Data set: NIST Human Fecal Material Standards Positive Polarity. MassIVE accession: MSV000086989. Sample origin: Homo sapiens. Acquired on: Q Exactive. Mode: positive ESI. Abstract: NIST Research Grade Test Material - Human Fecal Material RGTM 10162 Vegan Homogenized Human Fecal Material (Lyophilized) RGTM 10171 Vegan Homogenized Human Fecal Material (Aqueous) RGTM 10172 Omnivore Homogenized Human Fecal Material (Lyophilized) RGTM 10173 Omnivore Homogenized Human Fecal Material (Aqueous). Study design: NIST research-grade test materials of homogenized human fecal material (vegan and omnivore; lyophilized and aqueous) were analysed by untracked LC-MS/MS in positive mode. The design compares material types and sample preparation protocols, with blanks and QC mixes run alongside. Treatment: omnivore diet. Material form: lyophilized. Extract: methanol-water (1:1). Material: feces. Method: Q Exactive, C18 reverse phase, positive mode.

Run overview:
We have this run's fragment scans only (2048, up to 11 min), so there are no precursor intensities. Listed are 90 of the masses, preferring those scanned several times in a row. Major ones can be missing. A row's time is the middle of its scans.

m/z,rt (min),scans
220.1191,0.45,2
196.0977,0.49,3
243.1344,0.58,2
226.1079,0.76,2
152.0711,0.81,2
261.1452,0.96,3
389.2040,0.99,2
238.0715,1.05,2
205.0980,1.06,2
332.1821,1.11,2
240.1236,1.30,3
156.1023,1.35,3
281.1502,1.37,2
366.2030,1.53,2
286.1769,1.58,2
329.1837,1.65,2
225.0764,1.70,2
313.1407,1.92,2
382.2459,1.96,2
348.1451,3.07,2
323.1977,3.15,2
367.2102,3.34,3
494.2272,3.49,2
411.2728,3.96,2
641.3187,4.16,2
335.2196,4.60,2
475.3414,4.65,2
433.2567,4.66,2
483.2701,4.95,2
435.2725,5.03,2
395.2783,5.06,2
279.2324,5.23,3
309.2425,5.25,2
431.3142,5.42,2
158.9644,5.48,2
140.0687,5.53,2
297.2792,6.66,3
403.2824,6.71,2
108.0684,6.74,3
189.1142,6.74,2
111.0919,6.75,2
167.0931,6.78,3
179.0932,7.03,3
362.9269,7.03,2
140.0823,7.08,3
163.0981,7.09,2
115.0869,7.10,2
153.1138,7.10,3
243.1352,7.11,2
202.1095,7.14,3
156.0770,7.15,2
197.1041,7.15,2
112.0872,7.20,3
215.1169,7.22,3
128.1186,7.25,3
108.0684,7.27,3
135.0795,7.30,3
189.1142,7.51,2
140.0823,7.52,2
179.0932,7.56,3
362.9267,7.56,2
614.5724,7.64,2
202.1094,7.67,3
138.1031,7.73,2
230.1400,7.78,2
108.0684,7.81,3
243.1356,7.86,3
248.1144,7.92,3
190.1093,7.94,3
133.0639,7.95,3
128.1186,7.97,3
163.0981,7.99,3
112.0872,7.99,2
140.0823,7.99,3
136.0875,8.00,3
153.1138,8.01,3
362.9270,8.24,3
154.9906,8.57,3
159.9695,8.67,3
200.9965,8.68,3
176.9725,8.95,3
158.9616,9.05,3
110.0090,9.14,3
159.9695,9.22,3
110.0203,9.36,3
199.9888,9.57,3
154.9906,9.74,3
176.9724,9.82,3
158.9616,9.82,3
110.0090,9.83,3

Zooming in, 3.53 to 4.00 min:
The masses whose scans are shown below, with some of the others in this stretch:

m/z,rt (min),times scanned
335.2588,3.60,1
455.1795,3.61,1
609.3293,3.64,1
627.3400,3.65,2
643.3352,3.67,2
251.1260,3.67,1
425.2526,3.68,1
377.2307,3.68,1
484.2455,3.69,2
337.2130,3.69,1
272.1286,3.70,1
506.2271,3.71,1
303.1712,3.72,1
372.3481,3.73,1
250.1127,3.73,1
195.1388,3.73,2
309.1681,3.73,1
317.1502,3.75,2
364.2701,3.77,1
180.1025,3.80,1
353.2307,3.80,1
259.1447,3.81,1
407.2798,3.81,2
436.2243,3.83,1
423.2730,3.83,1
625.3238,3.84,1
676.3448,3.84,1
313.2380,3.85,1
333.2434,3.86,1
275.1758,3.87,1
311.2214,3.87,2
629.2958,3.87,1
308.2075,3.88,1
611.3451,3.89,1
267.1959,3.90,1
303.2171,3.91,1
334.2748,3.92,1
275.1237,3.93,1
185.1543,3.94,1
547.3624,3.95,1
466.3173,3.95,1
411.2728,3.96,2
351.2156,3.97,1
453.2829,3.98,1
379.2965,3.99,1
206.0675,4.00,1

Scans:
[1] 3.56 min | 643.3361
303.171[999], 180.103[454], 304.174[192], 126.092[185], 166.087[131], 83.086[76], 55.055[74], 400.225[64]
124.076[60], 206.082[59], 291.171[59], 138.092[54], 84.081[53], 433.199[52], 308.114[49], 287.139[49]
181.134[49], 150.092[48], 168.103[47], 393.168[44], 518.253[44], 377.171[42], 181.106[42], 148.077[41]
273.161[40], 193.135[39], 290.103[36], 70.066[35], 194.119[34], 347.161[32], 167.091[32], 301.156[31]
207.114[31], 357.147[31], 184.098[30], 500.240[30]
By mass alone: 138.092 C8H12NO+, 126.092 C7H12NO+, 124.076 C7H10NO+, 84.081 C5H10N+, 83.086 C6H11+, 55.055 C4H7+. No confident formula. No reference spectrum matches.

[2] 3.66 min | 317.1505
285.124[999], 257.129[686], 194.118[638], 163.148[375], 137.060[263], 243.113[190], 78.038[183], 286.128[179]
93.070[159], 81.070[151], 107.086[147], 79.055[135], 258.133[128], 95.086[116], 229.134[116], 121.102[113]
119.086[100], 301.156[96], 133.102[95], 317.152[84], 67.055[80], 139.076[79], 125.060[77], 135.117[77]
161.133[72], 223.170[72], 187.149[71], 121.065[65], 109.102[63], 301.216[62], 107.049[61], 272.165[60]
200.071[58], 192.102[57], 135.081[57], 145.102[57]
C17H21N2O4+; most likely C17H20N2O4 as [M+H]+. No structure assigned. Estimated probability 0.77.
Annotated peaks: 67.055 C5H7+ | 79.055 C6H7+ | 81.070 C6H9+ | 93.070 C7H9+ | 95.086 C7H11+ | 107.049 C7H7O+ | 107.086 C8H11+ | 109.102 C8H13+ | 119.086 C9H11+ | 121.065 C8H9O+ | 121.102 C9H13+ | 125.060 C7H9O2+ | 133.102 C10H13+ | 135.081 C9H11O+ | 135.117 C10H15+ | 137.060 C8H9O2+ | 139.076 C8H11O2+ | 145.102 C11H13+ | 161.133 C12H17+ | 187.149 C14H19+ | 192.102 C11H14NO2+ | 194.118 C11H16NO2+ | 200.071 C12H10NO2+ | 229.134 C14H17N2O+ | 243.113 C14H15N2O2+ | 257.129 C15H17N2O2+ | 285.124 C16H17N2O3+ | 317.152 C17H21N2O4+ precursor

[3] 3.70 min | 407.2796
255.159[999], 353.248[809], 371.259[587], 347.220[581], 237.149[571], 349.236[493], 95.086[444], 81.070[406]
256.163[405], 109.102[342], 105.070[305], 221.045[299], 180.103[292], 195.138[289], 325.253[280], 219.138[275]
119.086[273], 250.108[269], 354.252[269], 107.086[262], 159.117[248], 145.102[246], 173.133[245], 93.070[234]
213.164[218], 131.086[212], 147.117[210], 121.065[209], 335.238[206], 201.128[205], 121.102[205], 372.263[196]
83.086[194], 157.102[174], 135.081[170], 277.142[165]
Precursor loses 2 H2O to 371.259, 3 H2O to 353.248. By mass alone: 173.133 C13H17+, 159.117 C12H15+, 157.102 C12H13+, 147.117 C11H15+, 145.102 C11H13+, 135.081 C9H11O+, 131.086 C10H11+, 121.102 C9H13+, 121.065 C8H9O+, 119.086 C9H11+, 109.102 C8H13+, 107.086 C8H11+, 105.070 C8H9+, 95.086 C7H11+, 93.070 C7H9+, 83.086 C6H11+, 81.070 C6H9+. No confident formula. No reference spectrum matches.

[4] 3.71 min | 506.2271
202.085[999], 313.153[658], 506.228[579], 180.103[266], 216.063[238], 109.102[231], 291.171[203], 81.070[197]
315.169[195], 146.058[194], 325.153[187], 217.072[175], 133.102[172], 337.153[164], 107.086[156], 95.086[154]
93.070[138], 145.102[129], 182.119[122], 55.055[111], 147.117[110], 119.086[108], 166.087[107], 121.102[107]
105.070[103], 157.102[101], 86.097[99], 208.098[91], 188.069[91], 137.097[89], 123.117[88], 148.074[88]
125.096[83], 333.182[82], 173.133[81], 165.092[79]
C26H33N3NaO6+; most likely C26H33N3O6 as [M+Na]+. No structure assigned. A better scan would help confirm this. Estimated probability 0.71.
Annotated peaks: 55.055 C4H7+ | 81.070 C6H9+ | 86.097 C5H12N+ | 93.070 C7H9+ | 95.086 C7H11+ | 105.070 C8H9+ | 107.086 C8H11+ | 109.102 C8H13+ | 119.086 C9H11+ | 121.102 C9H13+ | 123.117 C9H15+ | 125.096 C8H13O+ | 133.102 C10H13+ | 137.097 C9H13O+ | 145.102 C11H13+ | 146.058 C7H9NNaO+ | 147.117 C11H15+ | 148.074 C7H11NNaO+ | 157.102 C12H13+ | 165.092 C10H13O2+ | 166.087 C9H12NO2+ | 173.133 C13H17+ | 180.103 C10H14NO2+ | 182.119 C10H16NO2+ | 188.069 C9H11NNaO2+ | 202.085 C10H13NNaO2+ | 208.098 C11H14NO3+ | 216.063 C10H11NNaO3+ | 217.072 C9H13O6+ | 291.171 C16H23N2O3+ | 313.153 C16H22N2NaO3+ | 315.169 C16H24N2NaO3+ | 325.153 C17H22N2NaO3+ | 333.182 C18H25N2O4+ | 337.153 C18H22N2NaO3+ | 506.228 C26H33N3NaO6+ precursor

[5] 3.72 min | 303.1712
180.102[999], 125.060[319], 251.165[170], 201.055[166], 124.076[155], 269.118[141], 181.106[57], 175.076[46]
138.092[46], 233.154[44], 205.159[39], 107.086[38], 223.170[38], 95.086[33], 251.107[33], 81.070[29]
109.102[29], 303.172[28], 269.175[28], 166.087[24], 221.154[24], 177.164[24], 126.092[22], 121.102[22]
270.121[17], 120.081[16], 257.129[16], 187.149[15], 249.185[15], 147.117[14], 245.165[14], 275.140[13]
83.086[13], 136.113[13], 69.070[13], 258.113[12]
Tentative composition C17H23N2O3+. Estimated probability 0.87.
Annotated peaks: 124.076 C7H10NO+ | 125.060 C7H9O2+ | 138.092 C8H12NO+ | 175.076 C11H11O2+ | 180.102 C10H14NO2+ | 201.055 C12H9O3+ | 233.154 C15H21O2+ | 303.172 C17H23N2O3+ precursor

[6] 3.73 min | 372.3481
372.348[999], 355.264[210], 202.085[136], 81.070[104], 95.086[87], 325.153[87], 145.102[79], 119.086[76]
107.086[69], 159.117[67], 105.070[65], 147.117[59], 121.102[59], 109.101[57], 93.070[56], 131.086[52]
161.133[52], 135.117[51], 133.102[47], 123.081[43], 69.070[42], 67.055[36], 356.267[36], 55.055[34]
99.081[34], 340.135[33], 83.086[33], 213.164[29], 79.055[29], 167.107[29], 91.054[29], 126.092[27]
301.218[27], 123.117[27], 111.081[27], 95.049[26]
Tentative composition C22H46NO3+. This spectrum alone may not be enough to confirm it. Estimated probability 0.56.
Annotated peaks: 55.055 C4H7+ | 67.055 C5H7+ | 69.070 C5H9+ | 79.055 C6H7+ | 81.070 C6H9+ | 83.086 C6H11+ | 91.054 C7H7+ | 93.070 C7H9+ | 95.049 C6H7O+ | 95.086 C7H11+ | 99.081 C6H11O+ | 105.070 C8H9+ | 107.086 C8H11+ | 109.101 C8H13+ | 111.081 C7H11O+ | 119.086 C9H11+ | 121.102 C9H13+ | 123.081 C8H11O+ | 123.117 C9H15+ | 126.092 C7H12NO+ | 131.086 C10H11+ | 133.102 C10H13+ | 135.117 C10H15+ | 145.102 C11H13+ | 147.117 C11H15+ | 159.117 C12H15+ | 161.133 C12H17+ | 167.107 C10H15O2+ | 372.348 C22H46NO3+ precursor

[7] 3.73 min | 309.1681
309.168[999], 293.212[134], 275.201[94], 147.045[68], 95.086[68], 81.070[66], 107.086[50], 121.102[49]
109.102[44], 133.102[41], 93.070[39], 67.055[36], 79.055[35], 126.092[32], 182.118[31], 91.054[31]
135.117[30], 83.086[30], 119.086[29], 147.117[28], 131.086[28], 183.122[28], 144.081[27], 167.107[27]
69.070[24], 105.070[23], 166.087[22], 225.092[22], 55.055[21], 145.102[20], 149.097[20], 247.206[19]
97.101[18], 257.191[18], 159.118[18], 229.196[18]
Tentative composition C15H26NaO5+. Estimated probability 0.58.
Annotated peaks: 55.055 C4H7+ | 67.055 C5H7+ | 69.070 C5H9+ | 79.055 C6H7+ | 81.070 C6H9+ | 83.086 C6H11+ | 91.054 C7H7+ | 93.070 C7H9+ | 95.086 C7H11+ | 97.101 C7H13+ | 105.070 C8H9+ | 107.086 C8H11+ | 109.102 C8H13+ | 119.086 C9H11+ | 121.102 C9H13+ | 131.086 C10H11+ | 133.102 C10H13+ | 135.117 C10H15+ | 145.102 C11H13+ | 147.045 C9H7O2+ | 147.117 C11H15+ | 149.097 C10H13O+ | 159.118 C12H15+ | 167.107 C10H15O2+ | 309.168 C15H26NaO5+ precursor

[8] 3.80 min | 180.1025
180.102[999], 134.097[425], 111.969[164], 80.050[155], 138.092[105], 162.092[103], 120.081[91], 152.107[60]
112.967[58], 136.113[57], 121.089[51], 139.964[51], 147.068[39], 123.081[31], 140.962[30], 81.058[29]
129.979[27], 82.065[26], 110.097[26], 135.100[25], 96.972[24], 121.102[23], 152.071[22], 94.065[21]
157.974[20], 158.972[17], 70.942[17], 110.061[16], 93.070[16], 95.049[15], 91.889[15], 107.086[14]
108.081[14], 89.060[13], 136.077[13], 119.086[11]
C10H14NO2+; most likely C10H13NO2 as [M+H]+. No structure assigned. Estimated probability 0.82.
Annotated peaks: 80.050 C5H6N+ | 82.065 C5H8N+ | 94.065 C6H8N+ | 110.097 C7H12N+ | 120.081 C8H10N+ | 121.089 C8H11N+• | 121.102 C9H13+ | 123.081 C8H11O+ | 134.097 C9H12N+ | 136.113 C9H14N+ | 138.092 C8H12NO+ | 152.071 C8H10NO2+ | 152.107 C9H14NO+ | 162.092 C10H12NO+ | 180.102 C10H14NO2+ precursor

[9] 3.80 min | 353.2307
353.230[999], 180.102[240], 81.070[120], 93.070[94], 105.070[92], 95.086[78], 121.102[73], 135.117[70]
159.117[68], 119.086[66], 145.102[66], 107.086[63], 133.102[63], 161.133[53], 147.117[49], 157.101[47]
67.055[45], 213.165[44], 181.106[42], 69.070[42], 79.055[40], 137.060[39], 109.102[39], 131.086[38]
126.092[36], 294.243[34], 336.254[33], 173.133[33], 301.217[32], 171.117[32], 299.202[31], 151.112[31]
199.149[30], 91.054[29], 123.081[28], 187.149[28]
C18H34NaO5+; most likely C18H34O5 as [M+Na]+. No structure assigned. A better scan would help confirm this. Estimated probability 0.72.
Annotated peaks: 67.055 C5H7+ | 69.070 C5H9+ | 79.055 C6H7+ | 81.070 C6H9+ | 91.054 C7H7+ | 93.070 C7H9+ | 95.086 C7H11+ | 105.070 C8H9+ | 107.086 C8H11+ | 109.102 C8H13+ | 119.086 C9H11+ | 121.102 C9H13+ | 123.081 C8H11O+ | 131.086 C10H11+ | 133.102 C10H13+ | 135.117 C10H15+ | 137.060 C8H9O2+ | 145.102 C11H13+ | 147.117 C11H15+ | 151.112 C10H15O+ | 157.101 C12H13+ | 159.117 C12H15+ | 161.133 C12H17+ | 171.117 C13H15+ | 173.133 C13H17+ | 187.149 C14H19+ | 199.149 C15H19+ | 213.165 C16H21+ | 353.230 C18H34NaO5+ precursor

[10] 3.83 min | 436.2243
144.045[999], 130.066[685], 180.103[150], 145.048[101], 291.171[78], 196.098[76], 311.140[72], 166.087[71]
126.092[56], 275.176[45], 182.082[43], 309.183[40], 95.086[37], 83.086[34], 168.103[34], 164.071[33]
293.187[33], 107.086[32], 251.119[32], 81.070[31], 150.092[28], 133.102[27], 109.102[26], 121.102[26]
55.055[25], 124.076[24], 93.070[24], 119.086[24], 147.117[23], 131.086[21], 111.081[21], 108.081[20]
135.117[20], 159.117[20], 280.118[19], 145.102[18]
Tentative composition C25H30N3O4+. Estimated probability 0.51.
Annotated peaks: 126.092 C7H12NO+ | 130.066 C9H8N+ | 144.045 C9H6NO+ | 166.087 C9H12NO2+ | 180.103 C10H14NO2+ | 182.082 C9H12NO3+ | 196.098 C10H14NO3+ | 275.176 C16H23N2O2+ | 291.171 C16H23N2O3+ | 309.183 C16H25N2O4+ | 311.140 C18H19N2O3+

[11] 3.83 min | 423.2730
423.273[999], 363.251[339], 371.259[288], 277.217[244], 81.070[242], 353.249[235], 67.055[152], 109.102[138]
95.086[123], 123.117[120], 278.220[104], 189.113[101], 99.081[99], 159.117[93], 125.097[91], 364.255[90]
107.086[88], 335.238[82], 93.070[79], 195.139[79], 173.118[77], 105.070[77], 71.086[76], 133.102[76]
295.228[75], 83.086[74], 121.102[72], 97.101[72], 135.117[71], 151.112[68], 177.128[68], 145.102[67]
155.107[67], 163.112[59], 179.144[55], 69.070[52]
Precursor loses C2H4O2 to 363.251. By mass alone: 173.118 C9H17O3+, 163.112 C11H15O+, 159.117 C12H15+, 155.107 C9H15O2+, 151.112 C10H15O+, 145.102 C11H13+, 135.117 C10H15+, 133.102 C10H13+, 125.097 C8H13O+, 123.117 C9H15+, 121.102 C9H13+, 109.102 C8H13+, 107.086 C8H11+, 105.070 C8H9+, 99.081 C6H11O+, 97.101 C7H13+, 95.086 C7H11+, 93.070 C7H9+, 83.086 C6H11+, 81.070 C6H9+, 71.086 C5H11+, 69.070 C5H9+, 67.055 C5H7+. No confident formula. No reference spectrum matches.

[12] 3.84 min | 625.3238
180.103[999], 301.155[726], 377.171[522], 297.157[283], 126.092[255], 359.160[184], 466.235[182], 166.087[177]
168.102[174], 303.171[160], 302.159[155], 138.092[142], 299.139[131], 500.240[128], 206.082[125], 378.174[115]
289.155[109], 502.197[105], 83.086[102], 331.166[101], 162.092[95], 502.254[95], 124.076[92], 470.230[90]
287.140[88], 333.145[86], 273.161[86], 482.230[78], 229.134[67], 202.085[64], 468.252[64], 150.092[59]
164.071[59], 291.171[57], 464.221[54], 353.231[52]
Tentative composition C33H45N4O8+. This ion alone may not settle the call. Estimated probability 0.63.
Annotated peaks: 83.086 C6H11+ | 124.076 C7H10NO+ | 126.092 C7H12NO+ | 138.092 C8H12NO+ | 150.092 C9H12NO+ | 162.092 C10H12NO+ | 164.071 C9H10NO2+ | 166.087 C9H12NO2+ | 168.102 C9H14NO2+ | 180.103 C10H14NO2+ | 206.082 C11H12NO3+ | 229.134 C14H17N2O+ | 273.161 C16H21N2O2+ | 287.140 C16H19N2O3+ | 289.155 C16H21N2O3+ | 291.171 C16H23N2O3+ | 297.157 C13H21N4O4+ | 299.139 C17H19N2O3+ | 301.155 C17H21N2O3+ | 303.171 C17H23N2O3+ | 331.166 C18H23N2O4+ | 333.145 C17H21N2O5+ | 359.160 C19H23N2O5+ | 377.171 C19H25N2O6+ | 466.235 C26H32N3O5+ | 468.252 C26H34N3O5+ | 470.230 C25H32N3O6+ | 482.230 C26H32N3O6+ | 500.240 C26H34N3O7+ | 502.254 C26H36N3O7+

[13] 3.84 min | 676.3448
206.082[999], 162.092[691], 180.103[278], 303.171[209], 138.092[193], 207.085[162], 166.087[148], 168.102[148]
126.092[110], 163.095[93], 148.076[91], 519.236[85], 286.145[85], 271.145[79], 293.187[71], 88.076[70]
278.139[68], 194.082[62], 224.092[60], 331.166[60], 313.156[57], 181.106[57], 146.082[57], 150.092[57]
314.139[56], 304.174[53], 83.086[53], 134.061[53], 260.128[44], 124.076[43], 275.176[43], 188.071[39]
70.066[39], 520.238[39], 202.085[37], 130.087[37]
By mass alone: 150.092 C9H12NO+, 146.082 C6H12NO3+, 138.092 C8H12NO+, 126.092 C7H12NO+, 88.076 C4H10NO+, 83.086 C6H11+. No confident formula. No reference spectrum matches.

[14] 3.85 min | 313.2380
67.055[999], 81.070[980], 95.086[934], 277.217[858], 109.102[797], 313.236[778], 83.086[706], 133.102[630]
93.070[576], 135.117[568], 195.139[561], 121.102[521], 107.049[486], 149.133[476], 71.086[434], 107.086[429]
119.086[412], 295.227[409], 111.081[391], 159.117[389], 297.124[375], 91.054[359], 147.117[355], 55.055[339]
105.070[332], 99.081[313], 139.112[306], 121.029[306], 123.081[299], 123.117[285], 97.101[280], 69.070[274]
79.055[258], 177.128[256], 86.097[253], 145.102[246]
Precursor loses H2O to 295.227, 2 H2O to 277.217. By mass alone: 149.133 C11H17+, 139.112 C9H15O+, 135.117 C10H15+, 123.117 C9H15+, 123.081 C8H11O+, 121.102 C9H13+, 111.081 C7H11O+, 109.102 C8H13+, 107.086 C8H11+, 107.049 C7H7O+, 105.070 C8H9+, 99.081 C6H11O+, 97.101 C7H13+, 95.086 C7H11+, 93.070 C7H9+, 91.054 C7H7+, 86.097 C5H12N+, 83.086 C6H11+, 81.070 C6H9+, 79.055 C6H7+, 71.086 C5H11+, 69.070 C5H9+, 67.055 C5H7+, 55.055 C4H7+. No confident formula. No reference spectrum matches.

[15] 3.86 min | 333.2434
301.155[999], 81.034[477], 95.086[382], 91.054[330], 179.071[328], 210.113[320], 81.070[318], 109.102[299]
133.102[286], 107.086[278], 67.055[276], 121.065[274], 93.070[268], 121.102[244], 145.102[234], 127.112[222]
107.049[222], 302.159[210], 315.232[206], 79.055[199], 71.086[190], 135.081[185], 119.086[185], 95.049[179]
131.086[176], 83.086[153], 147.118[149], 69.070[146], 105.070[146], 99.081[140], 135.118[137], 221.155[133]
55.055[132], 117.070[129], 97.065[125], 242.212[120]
The ion is C21H33O3+. Estimated probability 0.96.
Annotated peaks: 55.055 C4H7+ | 67.055 C5H7+ | 69.070 C5H9+ | 71.086 C5H11+ | 79.055 C6H7+ | 81.034 C5H5O+ | 81.070 C6H9+ | 83.086 C6H11+ | 91.054 C7H7+ | 93.070 C7H9+ | 95.049 C6H7O+ | 95.086 C7H11+ | 97.065 C6H9O+ | 99.081 C6H11O+ | 105.070 C8H9+ | 107.049 C7H7O+ | 107.086 C8H11+ | 109.102 C8H13+ | 117.070 C9H9+ | 119.086 C9H11+ | 121.065 C8H9O+ | 121.102 C9H13+ | 127.112 C8H15O+ | 131.086 C10H11+ | 133.102 C10H13+ | 135.081 C9H11O+ | 135.118 C10H15+ | 145.102 C11H13+ | 147.118 C11H15+ | 179.071 C10H11O3+ | 221.155 C14H21O2+ | 315.232 C21H31O2+

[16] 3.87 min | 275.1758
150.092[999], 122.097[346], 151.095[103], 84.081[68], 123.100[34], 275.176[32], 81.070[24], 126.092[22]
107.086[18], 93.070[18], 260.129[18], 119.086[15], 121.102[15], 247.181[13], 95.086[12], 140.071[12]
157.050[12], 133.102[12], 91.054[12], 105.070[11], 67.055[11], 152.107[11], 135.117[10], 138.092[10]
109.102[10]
The ion is C16H23N2O2+. A better scan would help confirm this. Estimated probability 0.90.
Annotated peaks: 84.081 C5H10N+ | 122.097 C8H12N+ | 150.092 C9H12NO+ | 275.176 C16H23N2O2+ precursor

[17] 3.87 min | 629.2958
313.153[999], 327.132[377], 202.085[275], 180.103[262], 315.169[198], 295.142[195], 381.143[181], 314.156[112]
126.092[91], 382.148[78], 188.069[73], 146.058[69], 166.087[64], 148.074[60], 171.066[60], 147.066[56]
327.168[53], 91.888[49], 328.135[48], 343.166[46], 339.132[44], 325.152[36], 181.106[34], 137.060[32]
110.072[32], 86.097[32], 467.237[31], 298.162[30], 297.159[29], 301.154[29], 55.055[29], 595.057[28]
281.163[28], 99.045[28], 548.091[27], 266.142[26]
C33H42N4NaO7+; most likely C33H42N4O7 as [M+Na]+. No structure assigned. Estimated probability 0.85. Likely class: Tetrapyrroles and derivatives.
Annotated peaks: 126.092 C7H12NO+ | 146.058 C7H9NNaO+ | 148.074 C7H11NNaO+ | 166.087 C9H12NO2+ | 180.103 C10H14NO2+ | 188.069 C9H11NNaO2+ | 202.085 C10H13NNaO2+ | 295.142 C16H20N2NaO2+ | 313.153 C16H22N2NaO3+ | 315.169 C16H24N2NaO3+ | 343.166 C19H23N2O4+

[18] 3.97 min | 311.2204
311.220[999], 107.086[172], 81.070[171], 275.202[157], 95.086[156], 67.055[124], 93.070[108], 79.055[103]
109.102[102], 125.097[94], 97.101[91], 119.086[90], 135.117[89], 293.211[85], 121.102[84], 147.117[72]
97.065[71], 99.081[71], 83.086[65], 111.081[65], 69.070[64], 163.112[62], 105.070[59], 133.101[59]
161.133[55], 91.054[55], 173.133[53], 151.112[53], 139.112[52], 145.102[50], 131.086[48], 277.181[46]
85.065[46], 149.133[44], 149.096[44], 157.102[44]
By mass alone: 163.112 C11H15O+, 161.133 C12H17+, 151.112 C10H15O+, 149.133 C11H17+, 149.096 C10H13O+, 147.117 C11H15+, 139.112 C9H15O+, 135.117 C10H15+, 133.101 C10H13+, 125.097 C8H13O+, 121.102 C9H13+, 119.086 C9H11+, 111.081 C7H11O+, 109.102 C8H13+, 107.086 C8H11+, 105.070 C8H9+, 99.081 C6H11O+, 97.101 C7H13+, 97.065 C6H9O+, 95.086 C7H11+, 93.070 C7H9+, 91.054 C7H7+, 85.065 C5H9O+, 83.086 C6H11+, 81.070 C6H9+, 79.055 C6H7+, 69.070 C5H9+, 67.055 C5H7+. No confident formula. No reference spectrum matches.

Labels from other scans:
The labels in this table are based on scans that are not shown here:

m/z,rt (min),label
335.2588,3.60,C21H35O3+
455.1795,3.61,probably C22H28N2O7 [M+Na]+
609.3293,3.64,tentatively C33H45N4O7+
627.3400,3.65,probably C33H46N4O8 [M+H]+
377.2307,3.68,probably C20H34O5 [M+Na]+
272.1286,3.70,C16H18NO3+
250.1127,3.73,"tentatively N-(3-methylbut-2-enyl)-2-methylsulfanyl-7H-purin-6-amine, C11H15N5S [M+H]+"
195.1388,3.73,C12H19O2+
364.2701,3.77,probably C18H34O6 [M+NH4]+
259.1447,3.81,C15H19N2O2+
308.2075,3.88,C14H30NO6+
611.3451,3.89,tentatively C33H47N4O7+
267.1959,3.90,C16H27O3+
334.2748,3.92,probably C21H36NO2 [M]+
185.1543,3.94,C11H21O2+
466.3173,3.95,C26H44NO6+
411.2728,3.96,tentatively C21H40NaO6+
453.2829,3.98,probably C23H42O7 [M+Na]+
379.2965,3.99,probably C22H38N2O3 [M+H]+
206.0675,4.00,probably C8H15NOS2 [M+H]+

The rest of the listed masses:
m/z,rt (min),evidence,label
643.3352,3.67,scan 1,unknown
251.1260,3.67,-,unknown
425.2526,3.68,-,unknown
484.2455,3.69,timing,probably [M+H]+ of the molecule that gives 506.2271 (C26H33N3O6)
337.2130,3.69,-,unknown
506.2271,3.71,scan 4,probably C26H33N3O6 [M+Na]+
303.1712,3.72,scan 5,tentatively C17H23N2O3+
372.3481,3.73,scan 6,tentatively C22H46NO3+
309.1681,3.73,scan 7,tentatively C15H26NaO5+
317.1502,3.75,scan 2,probably C17H20N2O4 [M+H]+
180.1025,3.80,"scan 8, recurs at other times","probably C10H13NO2 [M+H]+ (perhaps background, or a peak's tail)"
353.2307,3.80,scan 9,probably C18H34O5 [M+Na]+
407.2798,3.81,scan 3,unknown
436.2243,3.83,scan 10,tentatively C25H30N3O4+
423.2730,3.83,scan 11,unknown
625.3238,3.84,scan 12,tentatively C33H45N4O8+
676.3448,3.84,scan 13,unknown
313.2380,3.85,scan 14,unknown
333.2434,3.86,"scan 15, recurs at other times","C21H33O3+ (perhaps background, or a peak's tail)"
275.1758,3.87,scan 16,probably C16H23N2O2+
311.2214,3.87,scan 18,unknown
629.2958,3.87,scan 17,probably C33H42N4O7 [M+Na]+
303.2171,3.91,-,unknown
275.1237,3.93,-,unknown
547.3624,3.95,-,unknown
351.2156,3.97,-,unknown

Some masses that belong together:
- At 3.71 min, 2 masses probably come from one molecule, C26H33N3O6: 506.2271 [M+Na]+ and 484.2455 [M+H]+.